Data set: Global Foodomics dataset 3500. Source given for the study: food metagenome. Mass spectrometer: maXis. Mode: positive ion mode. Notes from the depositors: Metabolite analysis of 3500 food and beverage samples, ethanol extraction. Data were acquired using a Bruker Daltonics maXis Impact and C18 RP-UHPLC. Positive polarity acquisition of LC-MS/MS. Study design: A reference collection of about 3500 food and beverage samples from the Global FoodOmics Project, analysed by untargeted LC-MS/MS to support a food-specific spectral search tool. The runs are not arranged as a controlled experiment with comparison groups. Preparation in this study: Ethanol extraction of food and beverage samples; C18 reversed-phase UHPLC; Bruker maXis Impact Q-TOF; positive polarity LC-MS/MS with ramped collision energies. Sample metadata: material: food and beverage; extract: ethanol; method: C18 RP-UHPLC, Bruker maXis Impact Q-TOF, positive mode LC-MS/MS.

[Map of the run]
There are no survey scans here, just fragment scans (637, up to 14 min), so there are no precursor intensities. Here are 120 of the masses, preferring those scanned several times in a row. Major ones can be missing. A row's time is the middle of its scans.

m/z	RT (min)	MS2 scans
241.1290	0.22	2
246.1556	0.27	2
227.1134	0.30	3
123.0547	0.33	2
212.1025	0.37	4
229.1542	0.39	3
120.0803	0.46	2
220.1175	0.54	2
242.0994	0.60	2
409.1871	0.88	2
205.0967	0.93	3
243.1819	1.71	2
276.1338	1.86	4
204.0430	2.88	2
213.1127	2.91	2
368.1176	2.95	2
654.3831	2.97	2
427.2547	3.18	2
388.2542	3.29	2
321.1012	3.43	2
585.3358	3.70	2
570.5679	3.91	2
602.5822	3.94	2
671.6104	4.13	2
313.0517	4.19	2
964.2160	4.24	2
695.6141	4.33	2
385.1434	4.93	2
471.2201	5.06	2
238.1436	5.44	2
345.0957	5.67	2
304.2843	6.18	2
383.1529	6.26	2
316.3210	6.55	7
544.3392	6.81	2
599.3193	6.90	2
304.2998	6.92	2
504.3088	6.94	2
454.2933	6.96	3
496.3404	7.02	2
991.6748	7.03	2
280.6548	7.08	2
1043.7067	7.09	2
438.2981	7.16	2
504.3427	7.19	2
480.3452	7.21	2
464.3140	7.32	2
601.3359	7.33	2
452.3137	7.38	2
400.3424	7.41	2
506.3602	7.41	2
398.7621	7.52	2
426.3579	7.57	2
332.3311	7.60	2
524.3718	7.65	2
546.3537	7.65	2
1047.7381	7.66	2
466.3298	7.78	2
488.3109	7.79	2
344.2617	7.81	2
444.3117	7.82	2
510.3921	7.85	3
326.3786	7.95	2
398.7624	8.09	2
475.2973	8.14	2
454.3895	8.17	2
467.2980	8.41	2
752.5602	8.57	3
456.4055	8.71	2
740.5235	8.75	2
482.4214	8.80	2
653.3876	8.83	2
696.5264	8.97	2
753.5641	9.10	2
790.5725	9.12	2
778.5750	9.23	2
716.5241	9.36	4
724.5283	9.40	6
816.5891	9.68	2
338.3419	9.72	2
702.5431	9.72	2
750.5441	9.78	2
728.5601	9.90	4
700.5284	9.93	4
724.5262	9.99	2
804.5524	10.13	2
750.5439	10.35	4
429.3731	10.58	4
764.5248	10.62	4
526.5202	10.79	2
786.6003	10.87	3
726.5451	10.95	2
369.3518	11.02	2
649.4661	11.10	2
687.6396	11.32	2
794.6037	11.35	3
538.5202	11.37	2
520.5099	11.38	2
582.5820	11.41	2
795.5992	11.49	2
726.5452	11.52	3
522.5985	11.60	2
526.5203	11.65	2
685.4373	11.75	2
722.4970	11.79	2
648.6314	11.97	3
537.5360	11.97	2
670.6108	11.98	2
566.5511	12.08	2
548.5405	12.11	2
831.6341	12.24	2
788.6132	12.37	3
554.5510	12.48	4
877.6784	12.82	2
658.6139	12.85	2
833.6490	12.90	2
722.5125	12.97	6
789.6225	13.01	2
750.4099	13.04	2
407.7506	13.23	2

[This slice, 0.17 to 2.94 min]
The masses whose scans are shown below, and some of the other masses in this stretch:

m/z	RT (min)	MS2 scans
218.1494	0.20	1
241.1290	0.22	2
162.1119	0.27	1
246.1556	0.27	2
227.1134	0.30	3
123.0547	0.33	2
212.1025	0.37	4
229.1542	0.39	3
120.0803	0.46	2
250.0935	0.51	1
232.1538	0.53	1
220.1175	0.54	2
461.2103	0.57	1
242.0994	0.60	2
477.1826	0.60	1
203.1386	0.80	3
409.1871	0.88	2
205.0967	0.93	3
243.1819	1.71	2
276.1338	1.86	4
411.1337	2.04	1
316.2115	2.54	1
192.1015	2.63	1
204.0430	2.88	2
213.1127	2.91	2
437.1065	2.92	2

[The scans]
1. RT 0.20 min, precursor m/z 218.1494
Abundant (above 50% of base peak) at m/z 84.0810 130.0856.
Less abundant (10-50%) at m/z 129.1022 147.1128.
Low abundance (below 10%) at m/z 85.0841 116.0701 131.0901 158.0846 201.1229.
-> The ion is C9H20N3O3+. Estimated probability 1.00. Class: Carboxylic acids and derivatives.
Assigned peaks:
147.1128 = C6H15N2O2+ (loss of C3H5NO)
130.0856 = C6H12NO2+ (loss of C3H8N2O)
129.1022 = C6H13N2O+ (loss of C3H7NO2)
116.0701 = C5H10NO2+
84.0810 = C5H10N+

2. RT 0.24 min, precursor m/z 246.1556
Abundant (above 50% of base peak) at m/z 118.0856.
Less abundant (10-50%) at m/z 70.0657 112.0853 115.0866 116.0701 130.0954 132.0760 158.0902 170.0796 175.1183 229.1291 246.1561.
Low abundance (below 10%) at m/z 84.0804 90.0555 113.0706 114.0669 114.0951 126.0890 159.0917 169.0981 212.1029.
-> Ion formula probably C9H20N5O3+. This spectrum alone may not be enough to confirm it. Estimated probability 0.75.
Assigned peaks:
246.1561 = C9H20N5O3+ precursor
229.1291 = C9H17N4O3+ (loss of NH3)
175.1183 = C6H15N4O2+ (loss of C3H5NO)
170.0796 = C6H10N4O2+•
132.0760 = C4H10N3O2+
118.0856 = C5H12NO2+
116.0701 = C5H10NO2+
115.0866 = C5H11N2O+
113.0706 = C5H9N2O+
90.0555 = C3H8NO2+
84.0804 = C5H10N+
70.0657 = C4H8N+
Structure candidates for C9H19N5O3 [M+H]+, most likely first:
Arginylalanine, CC(NC(=O)C(N)CCCNC(=N)N)C(=O)O (0.06)
alanylarginine, CC(N)C(=O)NC(CCCN=C(N)N)C(=O)O (0.05)
something else (0.89)

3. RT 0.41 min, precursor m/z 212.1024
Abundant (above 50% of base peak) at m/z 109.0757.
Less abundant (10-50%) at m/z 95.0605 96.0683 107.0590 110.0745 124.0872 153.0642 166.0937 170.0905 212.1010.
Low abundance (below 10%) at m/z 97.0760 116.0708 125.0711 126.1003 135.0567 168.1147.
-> Likely N-Acetyl-3-methylhistidine, CC(=O)NC(Cc1cncn1C)C(=O)O (C9H13N3O3, [M+H]+). Estimated probability 0.78. Class: Carboxylic acids and derivatives.
Assigned peaks:
212.1010 = C9H14N3O3+ precursor
125.0711 = C6H9N2O+ (loss of C3H5NO2)
124.0872 = C6H10N3+ (loss of C3H4O3)
116.0708 = C5H10NO2+ (loss of C4H4N2O)
109.0757 = C6H9N2+
97.0760 = C5H9N2+ (*Cc1cncn1C)
95.0605 = C5H7N2+ (*Cc1cncn1C)
Structure candidates for C9H13N3O3 [M+H]+, most likely first:
N-Acetyl-3-methylhistidine, CC(=O)NC(Cc1cncn1C)C(=O)O (0.78)
N-Acetyl-1-methyl-histidine, CC(=O)NC(Cc1cn(C)cn1)C(=O)O (0.03)
something else (0.19)

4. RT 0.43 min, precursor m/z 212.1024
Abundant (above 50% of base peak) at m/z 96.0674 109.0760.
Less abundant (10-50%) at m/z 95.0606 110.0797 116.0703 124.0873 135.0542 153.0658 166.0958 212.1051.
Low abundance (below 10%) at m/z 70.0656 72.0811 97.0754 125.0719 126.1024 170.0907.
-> Likely N-Acetyl-3-methylhistidine, CC(=O)NC(Cc1cncn1C)C(=O)O (C9H13N3O3, [M+H]+). Estimated probability 0.78. Class: Carboxylic acids and derivatives.
Assigned peaks:
153.0658 = C7H9N2O2+ (*C(Cc1cncn1C)C(=O)O)
135.0542 = C7H7N2O+ (loss of C2H7NO2)
126.1024 = C6H12N3+ (loss of C3H2O3)
124.0873 = C6H10N3+ (loss of C3H4O3)
116.0703 = C5H10NO2+ (loss of C4H4N2O)
109.0760 = C6H9N2+
97.0754 = C5H9N2+ (*Cc1cncn1C)
95.0606 = C5H7N2+ (*Cc1cncn1C)
72.0811 = C4H10N+
70.0656 = C4H8N+
Structure candidates for C9H13N3O3 [M+H]+, most likely first:
N-Acetyl-3-methylhistidine, CC(=O)NC(Cc1cncn1C)C(=O)O (0.78)
something else (0.22)

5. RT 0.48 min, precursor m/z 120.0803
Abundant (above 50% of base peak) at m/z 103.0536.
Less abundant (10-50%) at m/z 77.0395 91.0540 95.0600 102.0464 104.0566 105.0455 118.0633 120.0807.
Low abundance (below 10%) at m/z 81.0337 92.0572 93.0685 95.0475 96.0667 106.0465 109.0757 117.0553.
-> The ion is C8H10N+. This scan alone may not settle the call. Estimated probability 0.98.
Assigned peaks:
120.0807 = C8H10N+ precursor
103.0536 = C8H7+ (loss of NH3)
102.0464 = C8H6+•
91.0540 = C7H7+ (loss of CH3N)

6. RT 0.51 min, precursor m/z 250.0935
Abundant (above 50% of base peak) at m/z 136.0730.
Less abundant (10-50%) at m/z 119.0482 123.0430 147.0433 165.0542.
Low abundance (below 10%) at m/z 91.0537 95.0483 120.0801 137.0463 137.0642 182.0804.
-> Ion formula probably C10H12N5O3+. Another ion of the same compound would help confirm this. Estimated probability 0.84.
Assigned peaks:
136.0730 = C6H8N4+•
123.0430 = C7H7O2+
120.0801 = C8H10N+
91.0537 = C7H7+

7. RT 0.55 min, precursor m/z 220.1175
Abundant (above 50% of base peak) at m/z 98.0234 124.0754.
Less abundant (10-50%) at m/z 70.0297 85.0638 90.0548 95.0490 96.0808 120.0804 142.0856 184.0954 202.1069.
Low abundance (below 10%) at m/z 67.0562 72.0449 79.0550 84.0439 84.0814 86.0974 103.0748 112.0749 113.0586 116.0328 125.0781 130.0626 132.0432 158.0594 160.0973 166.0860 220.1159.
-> Formula C9H17NO5, ion [M+H]+. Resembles pantothenic acid (CC(C)(CO)C(O)C(=O)NCCC(=O)O) but not peak for peak; possibly an isomer. Compound class: Organooxygen compounds.
Assigned peaks:
220.1159 = C9H18NO5+ precursor
202.1069 = C9H16NO4+ (loss of H2O)
184.0954 = C9H14NO3+ (loss of 2 H2O)
160.0973 = C7H14NO3+ (loss of C2H4O2)
142.0856 = C7H12NO2+ (loss of C2H6O3)
124.0754 = C7H10NO+
113.0586 = C6H9O2+
103.0748 = C5H11O2+
98.0234 = C4H4NO2+
96.0808 = C6H10N+
95.0490 = C6H7O+
90.0548 = C3H8NO2+
85.0638 = C5H9O+
79.0550 = C6H7+
72.0449 = C3H6NO+

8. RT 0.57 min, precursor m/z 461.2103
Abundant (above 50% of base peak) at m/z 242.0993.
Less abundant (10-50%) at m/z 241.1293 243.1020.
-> Appears at about the same time as scan 7, and together they fit one molecule, C9H17NO5, as [M+H]+ there and [2M+Na]+ here. That would make the ion C18H34N2NaO10+.
Assigned peaks:
242.0993 = C9H17NNaO5+

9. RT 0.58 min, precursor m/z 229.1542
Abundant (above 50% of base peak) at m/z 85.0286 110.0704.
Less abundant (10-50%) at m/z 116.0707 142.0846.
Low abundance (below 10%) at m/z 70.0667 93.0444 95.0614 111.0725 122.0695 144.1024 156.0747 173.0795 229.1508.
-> Ion C11H21N2O3+, likely [M+H]+ of C11H20N2O3; structure open. This scan alone may not settle the call. Estimated probability 0.75.
Assigned peaks:
144.1024 = C7H14NO2+ (loss of C4H7NO)
116.0707 = C5H10NO2+
93.0444 = C5H5N2+
85.0286 = C4H5O2+

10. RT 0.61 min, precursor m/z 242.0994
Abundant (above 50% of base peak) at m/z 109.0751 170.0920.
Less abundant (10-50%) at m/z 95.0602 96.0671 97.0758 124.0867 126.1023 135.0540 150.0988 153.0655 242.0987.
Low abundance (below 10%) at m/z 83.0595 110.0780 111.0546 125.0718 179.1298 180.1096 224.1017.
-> Elutes with scan 7, and together they fit one molecule, C9H17NO5, as [M+H]+ there and [M+Na]+ here. The ion is then C9H17NNaO5+.

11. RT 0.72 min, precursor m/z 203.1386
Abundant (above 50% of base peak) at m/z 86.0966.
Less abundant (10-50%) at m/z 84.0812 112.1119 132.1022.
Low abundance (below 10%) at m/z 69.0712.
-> Ion C9H19N2O3+, likely [M+H]+ of C9H18N2O3; structure open. Estimated probability 0.86. Class: Carboxylic acids and derivatives.
Assigned peaks:
132.1022 = C6H14NO2+ (loss of C3H5NO)
112.1119 = C7H14N+ (loss of C2H5NO3)
86.0966 = C5H12N+
84.0812 = C5H10N+
Structure candidates for C9H18N2O3 [M+H]+, most likely first:
Ala-Ile, CCC(C)C(NC(=O)C(C)N)C(=O)O (0.35)
Leu-ala, CC(C)CC(N)C(=O)NC(C)C(=O)O (0.17)
Ala-Leu, CC(C)CC(NC(=O)C(C)N)C(=O)O (0.06)
something else (0.42)

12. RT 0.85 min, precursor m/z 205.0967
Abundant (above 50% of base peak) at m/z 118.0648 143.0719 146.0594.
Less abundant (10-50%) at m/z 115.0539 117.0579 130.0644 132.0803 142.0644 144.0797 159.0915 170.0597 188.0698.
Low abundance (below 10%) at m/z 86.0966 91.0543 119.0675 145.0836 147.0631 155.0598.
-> Putatively Tryptophan (C11H12N2O2, [M+H]+): NC(Cc1c[nH]c2ccccc12)C(=O)O.
Assigned peaks:
188.0698 = C11H10NO2+ (loss of NH3)
170.0597 = C11H8NO+ (loss of H2O + NH3)
159.0915 = C10H11N2+ tryptophan immonium
146.0594 = C9H8NO+ (loss of C2H5NO)
144.0797 = C10H10N+ (loss of CH3NO2)
143.0719 = C10H9N+•
142.0644 = C10H8N+ (loss of CH5NO2)
132.0803 = C9H10N+ (*Cc1c[nH]c2ccccc12)
130.0644 = C9H8N+ indolylmethyl (quinolinium)
118.0648 = C8H8N+ (*c1c[nH]c2ccccc12)
117.0579 = C8H7N+•
115.0539 = C9H7+ (loss of C2H6N2O2)
91.0543 = C7H7+

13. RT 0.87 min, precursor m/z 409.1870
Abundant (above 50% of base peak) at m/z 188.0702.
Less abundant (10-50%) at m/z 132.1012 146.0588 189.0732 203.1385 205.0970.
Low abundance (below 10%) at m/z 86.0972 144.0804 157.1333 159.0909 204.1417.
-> The ion is C22H25N4O4+. Estimated probability 0.99. Class: Indoles and derivatives.
Assigned peaks:
205.0970 = C11H13N2O2+
188.0702 = C11H10NO2+
159.0909 = C10H11N2+
157.1333 = C8H17N2O+
146.0588 = C9H8NO+
144.0804 = C10H10N+
132.1012 = C6H14NO2+

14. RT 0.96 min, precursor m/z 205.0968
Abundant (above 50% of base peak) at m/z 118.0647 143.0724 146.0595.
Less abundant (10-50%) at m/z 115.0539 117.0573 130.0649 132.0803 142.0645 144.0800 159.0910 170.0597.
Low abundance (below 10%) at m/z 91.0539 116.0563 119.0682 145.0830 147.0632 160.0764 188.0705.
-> Tryptophan, C11H12N2O2, [M+H]+, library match (level 2). SMILES NC(Cc1c[nH]c2ccccc12)C(=O)O. (Organoheterocyclic compounds > Indoles and derivatives).
Assigned peaks:
188.0705 = C11H10NO2+ (loss of NH3)
170.0597 = C11H8NO+ (loss of H2O + NH3)
159.0910 = C10H11N2+ tryptophan immonium
146.0595 = C9H8NO+ (loss of C2H5NO)
144.0800 = C10H10N+ (loss of CH3NO2)
143.0724 = C10H9N+•
142.0645 = C10H8N+ (loss of CH5NO2)
132.0803 = C9H10N+ (*Cc1c[nH]c2ccccc12)
130.0649 = C9H8N+ indolylmethyl (quinolinium)
118.0647 = C8H8N+ (*c1c[nH]c2ccccc12)
117.0573 = C8H7N+•
115.0539 = C9H7+ (loss of C2H6N2O2)
91.0539 = C7H7+

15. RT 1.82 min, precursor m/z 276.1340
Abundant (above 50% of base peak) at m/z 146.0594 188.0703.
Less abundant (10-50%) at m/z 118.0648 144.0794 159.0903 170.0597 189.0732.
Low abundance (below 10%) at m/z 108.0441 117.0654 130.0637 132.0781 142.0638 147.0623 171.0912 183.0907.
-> Likely Alanyl-tryptophan, CC(N)C(=O)NC(Cc1c[nH]c2ccccc12)C(=O)O or a close isomer (C14H17N3O3, [M+H]+). Estimated probability 0.71. Class: Carboxylic acids and derivatives.
Assigned peaks:
188.0703 = C11H10NO2+ (loss of C3H8N2O)
183.0907 = C12H11N2+ (loss of C2H7NO3)
171.0912 = C11H11N2+
170.0597 = C11H8NO+
159.0903 = C10H11N2+
146.0594 = C9H8NO+
144.0794 = C10H10N+
142.0638 = C10H8N+
118.0648 = C8H8N+
117.0654 = C4H9N2O2+
108.0441 = C6H6NO+

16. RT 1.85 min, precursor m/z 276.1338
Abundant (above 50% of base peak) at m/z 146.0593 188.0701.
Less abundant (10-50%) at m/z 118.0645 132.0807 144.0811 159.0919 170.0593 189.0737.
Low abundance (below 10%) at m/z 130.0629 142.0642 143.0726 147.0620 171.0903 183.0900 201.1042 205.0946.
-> Likely Alanyl-tryptophan, CC(N)C(=O)NC(Cc1c[nH]c2ccccc12)C(=O)O or a close isomer (C14H17N3O3, [M+H]+). Estimated probability 0.71. Class: Carboxylic acids and derivatives.
Assigned peaks:
188.0701 = C11H10NO2+ (loss of C3H8N2O)
171.0903 = C11H11N2+
170.0593 = C11H8NO+
159.0919 = C10H11N2+
146.0593 = C9H8NO+
144.0811 = C10H10N+
142.0642 = C10H8N+
132.0807 = C9H10N+
118.0645 = C8H8N+

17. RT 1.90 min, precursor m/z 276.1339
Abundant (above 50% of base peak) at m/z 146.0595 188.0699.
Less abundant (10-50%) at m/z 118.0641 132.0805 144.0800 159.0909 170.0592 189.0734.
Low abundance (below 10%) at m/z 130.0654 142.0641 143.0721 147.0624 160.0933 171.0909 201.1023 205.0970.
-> Likely Alanyl-tryptophan, CC(N)C(=O)NC(Cc1c[nH]c2ccccc12)C(=O)O or a close isomer (C14H17N3O3, [M+H]+). Estimated probability 0.71. Class: Carboxylic acids and derivatives.
Assigned peaks:
201.1023 = C12H13N2O+ (loss of C2H5NO2)
188.0699 = C11H10NO2+ (loss of C3H8N2O)
170.0592 = C11H8NO+
159.0909 = C10H11N2+
146.0595 = C9H8NO+
144.0800 = C10H10N+
142.0641 = C10H8N+
132.0805 = C9H10N+
130.0654 = C9H8N+
118.0641 = C8H8N+

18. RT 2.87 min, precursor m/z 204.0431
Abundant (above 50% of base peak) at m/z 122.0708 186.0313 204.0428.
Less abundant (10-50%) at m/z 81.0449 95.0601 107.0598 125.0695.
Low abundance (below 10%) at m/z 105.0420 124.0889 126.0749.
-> Ion C6H10N3O3S+, likely [M+H]+ of C6H9N3O3S; structure open. Estimated probability 0.90.
Assigned peaks:
204.0428 = C6H10N3O3S+ precursor
122.0708 = C6H8N3+ (loss of H2O3S)
107.0598 = C6H7N2+ (loss of H3NO3S)
95.0601 = C5H7N2+
81.0449 = C4H5N2+

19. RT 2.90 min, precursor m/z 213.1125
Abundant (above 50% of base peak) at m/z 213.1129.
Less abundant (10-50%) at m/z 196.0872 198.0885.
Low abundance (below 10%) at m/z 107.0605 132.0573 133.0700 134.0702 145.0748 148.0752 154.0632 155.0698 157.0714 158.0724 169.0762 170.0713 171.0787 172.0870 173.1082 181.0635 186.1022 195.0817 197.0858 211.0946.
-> Ion C12H13N4+, likely [M+H]+ of C12H12N4; structure open. This scan alone may not settle the call. Estimated probability 0.77.
Assigned peaks:
213.1129 = C12H13N4+ precursor
198.0885 = C11H10N4+•
196.0872 = C12H10N3+ (loss of NH3)
186.1022 = C11H12N3+ (loss of HCN)
172.0870 = C10H10N3+ (loss of C2H3N)
170.0713 = C10H8N3+ (loss of C2H5N)
169.0762 = C11H9N2+ (loss of CH4N2)
145.0748 = C9H9N2+ (loss of C3H4N2)
134.0702 = C7H8N3+ (loss of C5H5N)
107.0605 = C6H7N2+
Structure candidates for C12H12N4 [M+H]+, most likely first:
Cc1cc2ncccc2c2nc(N)n(C)c12 (0.33)
something else (0.67)

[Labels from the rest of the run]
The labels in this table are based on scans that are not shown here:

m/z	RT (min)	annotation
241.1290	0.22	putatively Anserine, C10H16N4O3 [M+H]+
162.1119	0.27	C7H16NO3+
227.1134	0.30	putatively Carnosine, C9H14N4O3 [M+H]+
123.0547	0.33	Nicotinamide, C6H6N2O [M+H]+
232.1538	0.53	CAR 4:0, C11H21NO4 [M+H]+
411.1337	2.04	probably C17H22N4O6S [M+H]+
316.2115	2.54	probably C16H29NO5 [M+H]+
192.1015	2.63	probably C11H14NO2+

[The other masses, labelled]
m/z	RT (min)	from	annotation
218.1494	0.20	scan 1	C9H20N3O3+
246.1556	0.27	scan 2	tentatively C9H20N5O3+
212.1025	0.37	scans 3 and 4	likely N-Acetyl-3-methylhistidine, C9H13N3O3 [M+H]+
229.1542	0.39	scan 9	probably C11H20N2O3 [M+H]+
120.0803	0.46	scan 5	probably C8H10N+
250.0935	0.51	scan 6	tentatively C10H12N5O3+
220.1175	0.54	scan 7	tentatively pantothenic acid or an isomer, C9H17NO5 [M+H]+
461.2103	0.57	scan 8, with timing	probably [2M+Na]+ of the molecule that gives 220.1175 (tentatively pantothenic acid or an isomer)
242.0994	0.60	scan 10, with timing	probably [M+Na]+ of the molecule that gives 220.1175 (tentatively pantothenic acid or an isomer)
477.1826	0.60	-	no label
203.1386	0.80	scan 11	probably C9H18N2O3 [M+H]+
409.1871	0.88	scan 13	C22H25N4O4+
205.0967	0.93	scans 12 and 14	putatively Tryptophan, C11H12N2O2 [M+H]+
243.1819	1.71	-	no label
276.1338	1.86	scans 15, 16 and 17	likely Alanyl-tryptophan or an isomer, C14H17N3O3 [M+H]+
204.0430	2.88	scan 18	probably C6H9N3O3S [M+H]+
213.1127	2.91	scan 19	probably C12H12N4 [M+H]+
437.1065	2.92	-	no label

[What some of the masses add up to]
- At 0.54 min, 3 masses probably come from one molecule, tentatively pantothenic acid or an isomer (C9H17NO5): 220.1175 [M+H]+, 242.0994 [M+Na]+ and 461.2103 [2M+Na]+.